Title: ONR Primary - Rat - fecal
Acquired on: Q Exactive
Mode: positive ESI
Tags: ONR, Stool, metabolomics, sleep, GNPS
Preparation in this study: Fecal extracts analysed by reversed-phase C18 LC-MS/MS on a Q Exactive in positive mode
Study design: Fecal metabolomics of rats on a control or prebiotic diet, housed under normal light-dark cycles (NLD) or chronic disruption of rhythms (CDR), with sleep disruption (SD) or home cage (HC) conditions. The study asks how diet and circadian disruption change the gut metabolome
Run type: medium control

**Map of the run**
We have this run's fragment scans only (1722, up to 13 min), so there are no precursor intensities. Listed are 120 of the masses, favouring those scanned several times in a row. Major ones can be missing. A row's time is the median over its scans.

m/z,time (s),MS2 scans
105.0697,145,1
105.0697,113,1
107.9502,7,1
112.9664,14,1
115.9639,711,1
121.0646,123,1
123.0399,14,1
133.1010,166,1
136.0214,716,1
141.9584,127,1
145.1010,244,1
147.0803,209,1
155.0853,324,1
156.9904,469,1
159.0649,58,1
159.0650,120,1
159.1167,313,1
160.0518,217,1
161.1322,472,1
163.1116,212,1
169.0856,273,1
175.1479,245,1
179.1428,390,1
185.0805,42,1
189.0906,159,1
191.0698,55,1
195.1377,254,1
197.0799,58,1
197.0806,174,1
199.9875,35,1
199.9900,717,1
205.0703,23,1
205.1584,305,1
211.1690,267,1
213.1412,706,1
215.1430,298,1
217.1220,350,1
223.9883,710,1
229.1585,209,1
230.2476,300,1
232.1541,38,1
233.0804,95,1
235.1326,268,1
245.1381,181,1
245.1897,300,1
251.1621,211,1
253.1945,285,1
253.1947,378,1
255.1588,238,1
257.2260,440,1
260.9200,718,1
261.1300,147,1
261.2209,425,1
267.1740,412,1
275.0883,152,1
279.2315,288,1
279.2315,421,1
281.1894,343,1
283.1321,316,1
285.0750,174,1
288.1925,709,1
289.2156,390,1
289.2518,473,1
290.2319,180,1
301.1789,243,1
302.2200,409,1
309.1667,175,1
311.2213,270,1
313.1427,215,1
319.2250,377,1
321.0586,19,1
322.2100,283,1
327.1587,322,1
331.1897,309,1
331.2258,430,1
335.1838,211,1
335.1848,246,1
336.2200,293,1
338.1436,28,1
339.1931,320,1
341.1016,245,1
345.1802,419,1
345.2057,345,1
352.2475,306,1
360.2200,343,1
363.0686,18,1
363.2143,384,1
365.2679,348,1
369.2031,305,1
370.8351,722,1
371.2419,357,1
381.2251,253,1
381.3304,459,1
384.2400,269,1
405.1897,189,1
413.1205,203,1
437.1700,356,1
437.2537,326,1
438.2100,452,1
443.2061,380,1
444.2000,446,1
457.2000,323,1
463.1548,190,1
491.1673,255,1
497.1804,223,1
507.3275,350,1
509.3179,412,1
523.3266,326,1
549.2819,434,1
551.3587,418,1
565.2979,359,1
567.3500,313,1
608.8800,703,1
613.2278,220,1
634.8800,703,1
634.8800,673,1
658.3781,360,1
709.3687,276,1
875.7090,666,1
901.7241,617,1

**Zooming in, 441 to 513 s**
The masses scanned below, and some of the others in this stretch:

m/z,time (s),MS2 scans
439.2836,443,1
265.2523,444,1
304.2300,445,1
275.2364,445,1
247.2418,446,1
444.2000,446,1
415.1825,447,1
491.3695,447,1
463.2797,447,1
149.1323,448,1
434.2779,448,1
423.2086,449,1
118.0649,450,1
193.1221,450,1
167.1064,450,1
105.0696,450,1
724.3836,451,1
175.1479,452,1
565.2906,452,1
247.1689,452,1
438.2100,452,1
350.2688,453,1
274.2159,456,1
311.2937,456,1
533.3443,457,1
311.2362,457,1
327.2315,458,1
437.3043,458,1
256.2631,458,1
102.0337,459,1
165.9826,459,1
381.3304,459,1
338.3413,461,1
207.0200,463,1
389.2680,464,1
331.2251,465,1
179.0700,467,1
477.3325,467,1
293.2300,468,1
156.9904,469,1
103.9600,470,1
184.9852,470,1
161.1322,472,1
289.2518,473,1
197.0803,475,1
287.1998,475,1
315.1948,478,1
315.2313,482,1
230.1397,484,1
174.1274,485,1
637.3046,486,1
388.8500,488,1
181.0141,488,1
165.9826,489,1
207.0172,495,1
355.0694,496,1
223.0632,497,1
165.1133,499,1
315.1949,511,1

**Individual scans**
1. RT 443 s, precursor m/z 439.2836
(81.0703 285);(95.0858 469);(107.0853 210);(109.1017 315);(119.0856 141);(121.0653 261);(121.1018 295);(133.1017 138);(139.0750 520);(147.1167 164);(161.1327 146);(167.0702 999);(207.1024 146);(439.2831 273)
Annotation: Ion formula probably C28H39O4+. This ion alone may not settle the call.

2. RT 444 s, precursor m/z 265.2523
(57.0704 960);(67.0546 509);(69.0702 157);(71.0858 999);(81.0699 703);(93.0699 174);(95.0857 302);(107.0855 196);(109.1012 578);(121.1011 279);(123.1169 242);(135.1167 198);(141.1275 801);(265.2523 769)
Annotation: Assigned ions: 71.0858 C5H11+, 57.0704 C4H9+. Ion formula C18H33O+; adduct and structure open.

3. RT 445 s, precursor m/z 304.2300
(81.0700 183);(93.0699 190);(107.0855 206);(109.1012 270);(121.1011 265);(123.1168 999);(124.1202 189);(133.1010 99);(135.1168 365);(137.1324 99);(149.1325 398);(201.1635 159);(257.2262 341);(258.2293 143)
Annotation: By mass alone: 93.0699 C7H9+, 81.0700 C6H9+. Tentative formulas, best first: C16H34NO2S+, score 0.09. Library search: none.

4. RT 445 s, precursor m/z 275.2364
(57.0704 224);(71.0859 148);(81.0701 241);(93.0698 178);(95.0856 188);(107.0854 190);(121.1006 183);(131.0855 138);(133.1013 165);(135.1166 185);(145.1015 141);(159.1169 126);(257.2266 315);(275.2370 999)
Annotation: Assigned ions: 257.2266 C19H29+, 135.1166 C10H15+, 107.0854 C8H11+, 95.0856 C7H11+, 81.0701 C6H9+, 57.0704 C4H9+. Ion formula C19H31O+; adduct and structure open.

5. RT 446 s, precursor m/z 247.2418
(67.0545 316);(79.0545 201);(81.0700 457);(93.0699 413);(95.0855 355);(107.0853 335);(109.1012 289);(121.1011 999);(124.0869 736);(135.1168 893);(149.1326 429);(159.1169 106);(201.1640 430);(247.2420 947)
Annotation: Assigned ions: 135.1168 C10H15+, 121.1011 C9H13+, 81.0700 C6H9+. Ion formula C18H31+; adduct and structure open.

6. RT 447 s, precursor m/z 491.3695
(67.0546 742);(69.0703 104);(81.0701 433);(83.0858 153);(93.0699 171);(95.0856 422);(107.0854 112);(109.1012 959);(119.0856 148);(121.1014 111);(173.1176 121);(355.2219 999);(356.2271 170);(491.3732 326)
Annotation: By mass alone: 109.1012 C8H13+, 95.0856 C7H11+, 93.0699 C7H9+, 81.0701 C6H9+, 67.0546 C5H7+. No confident formula. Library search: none.

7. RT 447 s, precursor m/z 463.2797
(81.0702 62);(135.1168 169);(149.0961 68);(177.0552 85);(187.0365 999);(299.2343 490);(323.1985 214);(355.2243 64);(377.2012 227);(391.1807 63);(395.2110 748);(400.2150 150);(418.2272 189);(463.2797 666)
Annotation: By mass alone: 149.0961 C10H13O+, 135.1168 C10H15+, 81.0702 C6H9+. No confident formula. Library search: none.

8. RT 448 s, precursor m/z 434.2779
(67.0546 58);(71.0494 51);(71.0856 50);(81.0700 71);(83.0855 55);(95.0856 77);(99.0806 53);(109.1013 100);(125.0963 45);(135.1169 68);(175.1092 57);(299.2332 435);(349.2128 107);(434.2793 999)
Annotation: By mass alone: 135.1169 C10H15+, 109.1013 C8H13+, 95.0856 C7H11+, 81.0700 C6H9+, 67.0546 C5H7+. No confident formula. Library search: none.

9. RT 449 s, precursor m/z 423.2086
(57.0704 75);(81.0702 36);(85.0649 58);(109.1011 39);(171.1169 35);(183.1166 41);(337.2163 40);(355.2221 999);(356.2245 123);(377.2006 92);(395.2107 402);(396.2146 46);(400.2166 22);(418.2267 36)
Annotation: By mass alone: 85.0649 C5H9O+, 57.0704 C4H9+. No confident formula. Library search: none.

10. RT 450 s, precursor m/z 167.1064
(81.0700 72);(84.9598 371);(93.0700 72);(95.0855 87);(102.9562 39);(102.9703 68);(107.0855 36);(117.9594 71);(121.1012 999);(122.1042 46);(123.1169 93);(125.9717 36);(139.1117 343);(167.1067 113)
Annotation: Mass differences fit CO to 139.1117, CH2O2 to 121.1012. Assigned product ions: 139.1117 C9H15O+, 121.1012 C9H13+. C10H15O2+; most likely C10H14O2 as [M+H]+. No structure assigned.

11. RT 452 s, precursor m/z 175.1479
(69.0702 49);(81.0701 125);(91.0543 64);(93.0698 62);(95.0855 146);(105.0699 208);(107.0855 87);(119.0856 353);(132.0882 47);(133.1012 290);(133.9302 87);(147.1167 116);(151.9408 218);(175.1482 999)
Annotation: Assigned ions: 133.1012 C10H13+, 119.0856 C9H11+, 105.0699 C8H9+, 95.0855 C7H11+. Ion formula C13H19+; adduct and structure open.

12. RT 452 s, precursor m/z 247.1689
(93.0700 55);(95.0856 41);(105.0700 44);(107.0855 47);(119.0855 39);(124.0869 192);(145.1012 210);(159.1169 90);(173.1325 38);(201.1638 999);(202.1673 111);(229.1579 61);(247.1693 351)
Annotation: Fragments: 229.1579 C16H21O+, 201.1638 C15H21+, 159.1169 C12H15+, 145.1012 C11H13+. C16H23O2+; most likely C16H22O2 as [M+H]+. No structure assigned.
Possible structures for C16H22O2 [M+H]+ (probability): 2-[4-[(1R,2R)-2-methylcyclohexyl]phenyl]propanoic acid, CC(C(=O)O)c1ccc(C2CCCCC2C)cc1: 0.12; other: 0.88

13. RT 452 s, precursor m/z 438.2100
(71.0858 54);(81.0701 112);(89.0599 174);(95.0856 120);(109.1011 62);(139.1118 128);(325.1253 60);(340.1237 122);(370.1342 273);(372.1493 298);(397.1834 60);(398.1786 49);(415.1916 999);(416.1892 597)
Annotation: By mass alone: 139.1118 C9H15O+, 109.1011 C8H13+, 95.0856 C7H11+, 89.0599 C4H9O2+, 81.0701 C6H9+. Possible markers: 89.0599 (polyethylene glycol unit). No confident formula. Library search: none.

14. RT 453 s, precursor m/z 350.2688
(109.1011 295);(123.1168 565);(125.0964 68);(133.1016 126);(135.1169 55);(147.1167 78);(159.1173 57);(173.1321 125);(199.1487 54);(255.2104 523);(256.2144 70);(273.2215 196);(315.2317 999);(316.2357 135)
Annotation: Assigned ions: 315.2317 C21H31O2+, 255.2104 C19H27+, 123.1168 C9H15+. C21H36NO3+; most likely C21H32O3 as [M+NH4]+. No structure assigned.
Possible structures for C21H32O3 [M+NH4]+ (probability): COC(=O)C1(C)CCCC2(C)C3CCC4(C(C)C)OC4C3=CCC12: 0.07; COC(=O)C1(C)CCCC2(C)C1CC=C1C=C(C(C)C)CCC12O: 0.05; other: 0.88

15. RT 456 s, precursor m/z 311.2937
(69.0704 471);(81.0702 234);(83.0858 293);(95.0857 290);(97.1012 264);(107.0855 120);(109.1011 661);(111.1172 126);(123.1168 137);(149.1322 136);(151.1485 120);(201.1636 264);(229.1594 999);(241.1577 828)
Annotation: Peaks explained: 109.1011 C8H13+, 95.0857 C7H11+, 83.0858 C6H11+, 69.0704 C5H9+. Ion formula C20H39O2+; adduct and structure open.
Possible structures for C20H38O2 [M+H]+ (probability): oleyl acetate, CCCCCCCCC=CCCCCCCCCOC(C)=O: 0.25; 2-[(9Z,12Z)-octadeca-9,12-dienoxy]ethanol, CCCCCC=CCC=CCCCCCCCCOCCO: 0.14; CCC(C)(O)CCC1C(C)(O)CCC2C(C)(C)CCCC21C: 0.06; other: 0.55

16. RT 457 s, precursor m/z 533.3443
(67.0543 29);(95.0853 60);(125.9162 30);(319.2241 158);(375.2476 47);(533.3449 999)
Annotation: Assigned product ions: 319.2241 C18H32NaO3+, 95.0853 C7H11+. Ion formula probably C29H50NaO7+.

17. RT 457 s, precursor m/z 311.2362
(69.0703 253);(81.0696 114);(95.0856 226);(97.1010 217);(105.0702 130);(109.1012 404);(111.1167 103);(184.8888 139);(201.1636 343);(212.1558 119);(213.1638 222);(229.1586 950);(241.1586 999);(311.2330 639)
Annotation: By mass alone: 109.1012 C8H13+, 105.0702 C8H9+, 97.1010 C7H13+, 95.0856 C7H11+, 69.0703 C5H9+. Tentative formulas, best first: C22H31O+, score 0.89. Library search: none.

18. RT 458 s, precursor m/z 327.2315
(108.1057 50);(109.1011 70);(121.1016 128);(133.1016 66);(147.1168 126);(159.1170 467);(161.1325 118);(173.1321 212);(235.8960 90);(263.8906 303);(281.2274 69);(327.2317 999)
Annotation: Fragments: 173.1321 C13H17+, 159.1170 C12H15+, 147.1168 C11H15+, 121.1016 C9H13+. Ion formula C22H31O2+; adduct and structure open.

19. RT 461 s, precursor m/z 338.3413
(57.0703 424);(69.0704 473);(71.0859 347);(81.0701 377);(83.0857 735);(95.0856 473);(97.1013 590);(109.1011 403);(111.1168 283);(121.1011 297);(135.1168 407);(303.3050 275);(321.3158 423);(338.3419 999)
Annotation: Neutral losses: H3N (ammonia) to 321.3158. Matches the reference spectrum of FA 22:1 amide: C22H43NO, ion [M+H]+.

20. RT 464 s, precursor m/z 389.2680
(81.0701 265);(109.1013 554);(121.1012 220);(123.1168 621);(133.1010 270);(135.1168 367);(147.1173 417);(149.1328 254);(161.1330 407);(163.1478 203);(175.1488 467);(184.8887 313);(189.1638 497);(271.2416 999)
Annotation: Assigned product ions: 271.2416 C20H31+, 123.1168 C9H15+. Ion formula C24H37O4+; adduct and structure open. Likely class: Prenol lipids.

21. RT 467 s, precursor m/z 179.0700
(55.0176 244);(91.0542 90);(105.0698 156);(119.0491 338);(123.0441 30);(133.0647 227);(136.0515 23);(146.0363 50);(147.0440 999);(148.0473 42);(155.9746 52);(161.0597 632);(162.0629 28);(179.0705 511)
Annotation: Neutral losses: H2O (water) to 161.0597, CH4O (methanol) to 147.0440. Marker ions: 147.0440 coumaroyl acylium. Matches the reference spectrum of Coniferyl aldehyde. Formula C10H10O3, ion [M+H]+, structure COc1cc(C=CC=O)ccc1O.

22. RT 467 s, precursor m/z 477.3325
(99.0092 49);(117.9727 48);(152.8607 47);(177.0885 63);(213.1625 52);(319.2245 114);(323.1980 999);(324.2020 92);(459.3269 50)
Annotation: Fragments: 323.1980 C20H28NaO2+, 319.2245 C18H32NaO3+, 177.0885 C9H14NaO2+. Ion formula probably C30H46NaO3+.

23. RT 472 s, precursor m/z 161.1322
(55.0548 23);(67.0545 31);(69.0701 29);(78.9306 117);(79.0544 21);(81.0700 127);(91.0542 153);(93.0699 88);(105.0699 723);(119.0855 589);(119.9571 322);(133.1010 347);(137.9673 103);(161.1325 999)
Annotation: Assigned product ions: 133.1010 C10H13+, 119.0855 C9H11+, 105.0699 C8H9+. Ion formula C12H17+; adduct and structure open.
Possible structures for C12H18O [M+H-H2O]+ (probability): CC1(C)C2CC=C(C3(O)CC3)C1C2: 0.06; 2-ethenyl-6-ethylidenebicyclo[2.2.2]octan-2-ol, C=CC1(O)CC2CCC1C(=CC)C2: 0.06; other: 0.88

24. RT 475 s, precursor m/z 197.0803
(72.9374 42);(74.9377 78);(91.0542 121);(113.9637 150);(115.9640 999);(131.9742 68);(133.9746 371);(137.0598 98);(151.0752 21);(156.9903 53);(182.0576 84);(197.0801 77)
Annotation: Ion formula probably C10H13O4+. This spectrum alone may not be enough to confirm it. Some main peaks are unassigned, so the spectrum may be mixed.

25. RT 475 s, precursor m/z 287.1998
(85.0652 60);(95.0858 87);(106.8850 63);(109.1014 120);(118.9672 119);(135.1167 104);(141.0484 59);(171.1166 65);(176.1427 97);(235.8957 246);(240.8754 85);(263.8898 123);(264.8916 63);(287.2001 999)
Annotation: Ion formula probably C19H27O2+. May be an in-source fragment.

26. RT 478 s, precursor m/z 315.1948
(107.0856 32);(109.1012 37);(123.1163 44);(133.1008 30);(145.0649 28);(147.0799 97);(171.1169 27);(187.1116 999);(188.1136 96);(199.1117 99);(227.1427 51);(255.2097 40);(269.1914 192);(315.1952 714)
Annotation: Peaks explained: 227.1427 C16H19O+, 199.1117 C14H15O+, 187.1116 C13H15O+, 147.0799 C10H11O+, 145.0649 C10H9O+. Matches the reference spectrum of 1,4a-dimethyl-9-oxo-7-propan-2-yl-3,4,10,10a-tetrahydro-2H-phenanthrene-1-carboxylic acid. Formula C20H26O3, ion [M+H]+, structure CC(C)c1ccc2c(c1)C(=O)CC1C(C)(C(=O)O)CCCC21C. Regioisomers cannot be ruled out by MS2.

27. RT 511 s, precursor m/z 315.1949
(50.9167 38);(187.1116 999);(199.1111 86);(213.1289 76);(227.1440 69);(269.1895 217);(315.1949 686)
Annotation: Fragments: 269.1895 C19H25O+, 227.1440 C16H19O+, 199.1111 C14H15O+, 187.1116 C13H15O+. C20H26O3, seen as [M+H]+. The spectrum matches 1,4a-dimethyl-9-oxo-7-propan-2-yl-3,4,10,10a-tetrahydro-2H-phenanthrene-1-carboxylic acid, CC(C)c1ccc2c(c1)C(=O)CC1C(C)(C(=O)O)CCCC21C (MSI level 2).

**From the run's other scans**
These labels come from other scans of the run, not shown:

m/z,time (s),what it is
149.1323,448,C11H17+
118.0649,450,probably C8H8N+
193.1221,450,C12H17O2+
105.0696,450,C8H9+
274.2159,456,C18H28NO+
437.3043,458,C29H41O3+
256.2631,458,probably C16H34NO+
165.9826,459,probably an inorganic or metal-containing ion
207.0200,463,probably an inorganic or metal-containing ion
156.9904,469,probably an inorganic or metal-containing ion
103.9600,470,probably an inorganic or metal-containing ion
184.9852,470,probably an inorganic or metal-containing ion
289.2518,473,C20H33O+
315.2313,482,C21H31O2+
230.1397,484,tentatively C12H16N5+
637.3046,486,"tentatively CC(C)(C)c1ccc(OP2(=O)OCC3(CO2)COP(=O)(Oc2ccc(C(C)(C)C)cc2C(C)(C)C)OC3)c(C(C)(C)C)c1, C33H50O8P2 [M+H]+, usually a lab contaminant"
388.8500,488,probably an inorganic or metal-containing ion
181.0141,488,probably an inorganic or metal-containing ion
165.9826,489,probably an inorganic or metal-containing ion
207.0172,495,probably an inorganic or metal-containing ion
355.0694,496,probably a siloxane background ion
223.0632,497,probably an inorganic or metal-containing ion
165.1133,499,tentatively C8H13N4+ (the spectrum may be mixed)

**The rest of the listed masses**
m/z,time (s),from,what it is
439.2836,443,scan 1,tentatively C28H39O4+
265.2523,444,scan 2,C18H33O+
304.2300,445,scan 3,not assigned
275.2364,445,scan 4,C19H31O+
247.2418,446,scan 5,C18H31+
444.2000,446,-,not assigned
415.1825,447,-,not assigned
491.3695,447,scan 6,not assigned
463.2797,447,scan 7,not assigned
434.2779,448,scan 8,not assigned
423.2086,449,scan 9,not assigned
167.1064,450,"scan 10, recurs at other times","probably C10H14O2 [M+H]+ (perhaps background, or a peak's tail)"
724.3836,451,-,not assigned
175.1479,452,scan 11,C13H19+
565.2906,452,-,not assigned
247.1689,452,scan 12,probably C16H22O2 [M+H]+
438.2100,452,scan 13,not assigned
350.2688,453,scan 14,probably C21H32O3 [M+NH4]+
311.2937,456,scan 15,C20H39O2+
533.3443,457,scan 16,tentatively C29H50NaO7+
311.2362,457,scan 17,not assigned
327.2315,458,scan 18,C22H31O2+
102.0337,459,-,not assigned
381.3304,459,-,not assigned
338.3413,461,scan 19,"putatively FA 22:1 amide, C22H43NO [M+H]+, usually a lab contaminant"
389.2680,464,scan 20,C24H37O4+
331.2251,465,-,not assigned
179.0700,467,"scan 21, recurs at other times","putatively Coniferyl aldehyde, C10H10O3 [M+H]+ (perhaps background, or a peak's tail)"
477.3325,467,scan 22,tentatively C30H46NaO3+
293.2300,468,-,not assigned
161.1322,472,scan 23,C12H17+
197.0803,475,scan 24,tentatively C10H13O4+ (the spectrum may be mixed)
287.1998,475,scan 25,tentatively C19H27O2+
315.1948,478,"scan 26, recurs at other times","putatively 1,4a-dimethyl-9-oxo-7-propan-2-yl-3,4,10,10a-tetrahydro-2H-phenanthrene-1-carboxylic acid, C20H26O3 [M+H]+ (perhaps background, or a peak's tail)"
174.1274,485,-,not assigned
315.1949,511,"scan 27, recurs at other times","putatively 1,4a-dimethyl-9-oxo-7-propan-2-yl-3,4,10,10a-tetrahydro-2H-phenanthrene-1-carboxylic acid, C20H26O3 [M+H]+ (perhaps background, or a peak's tail)"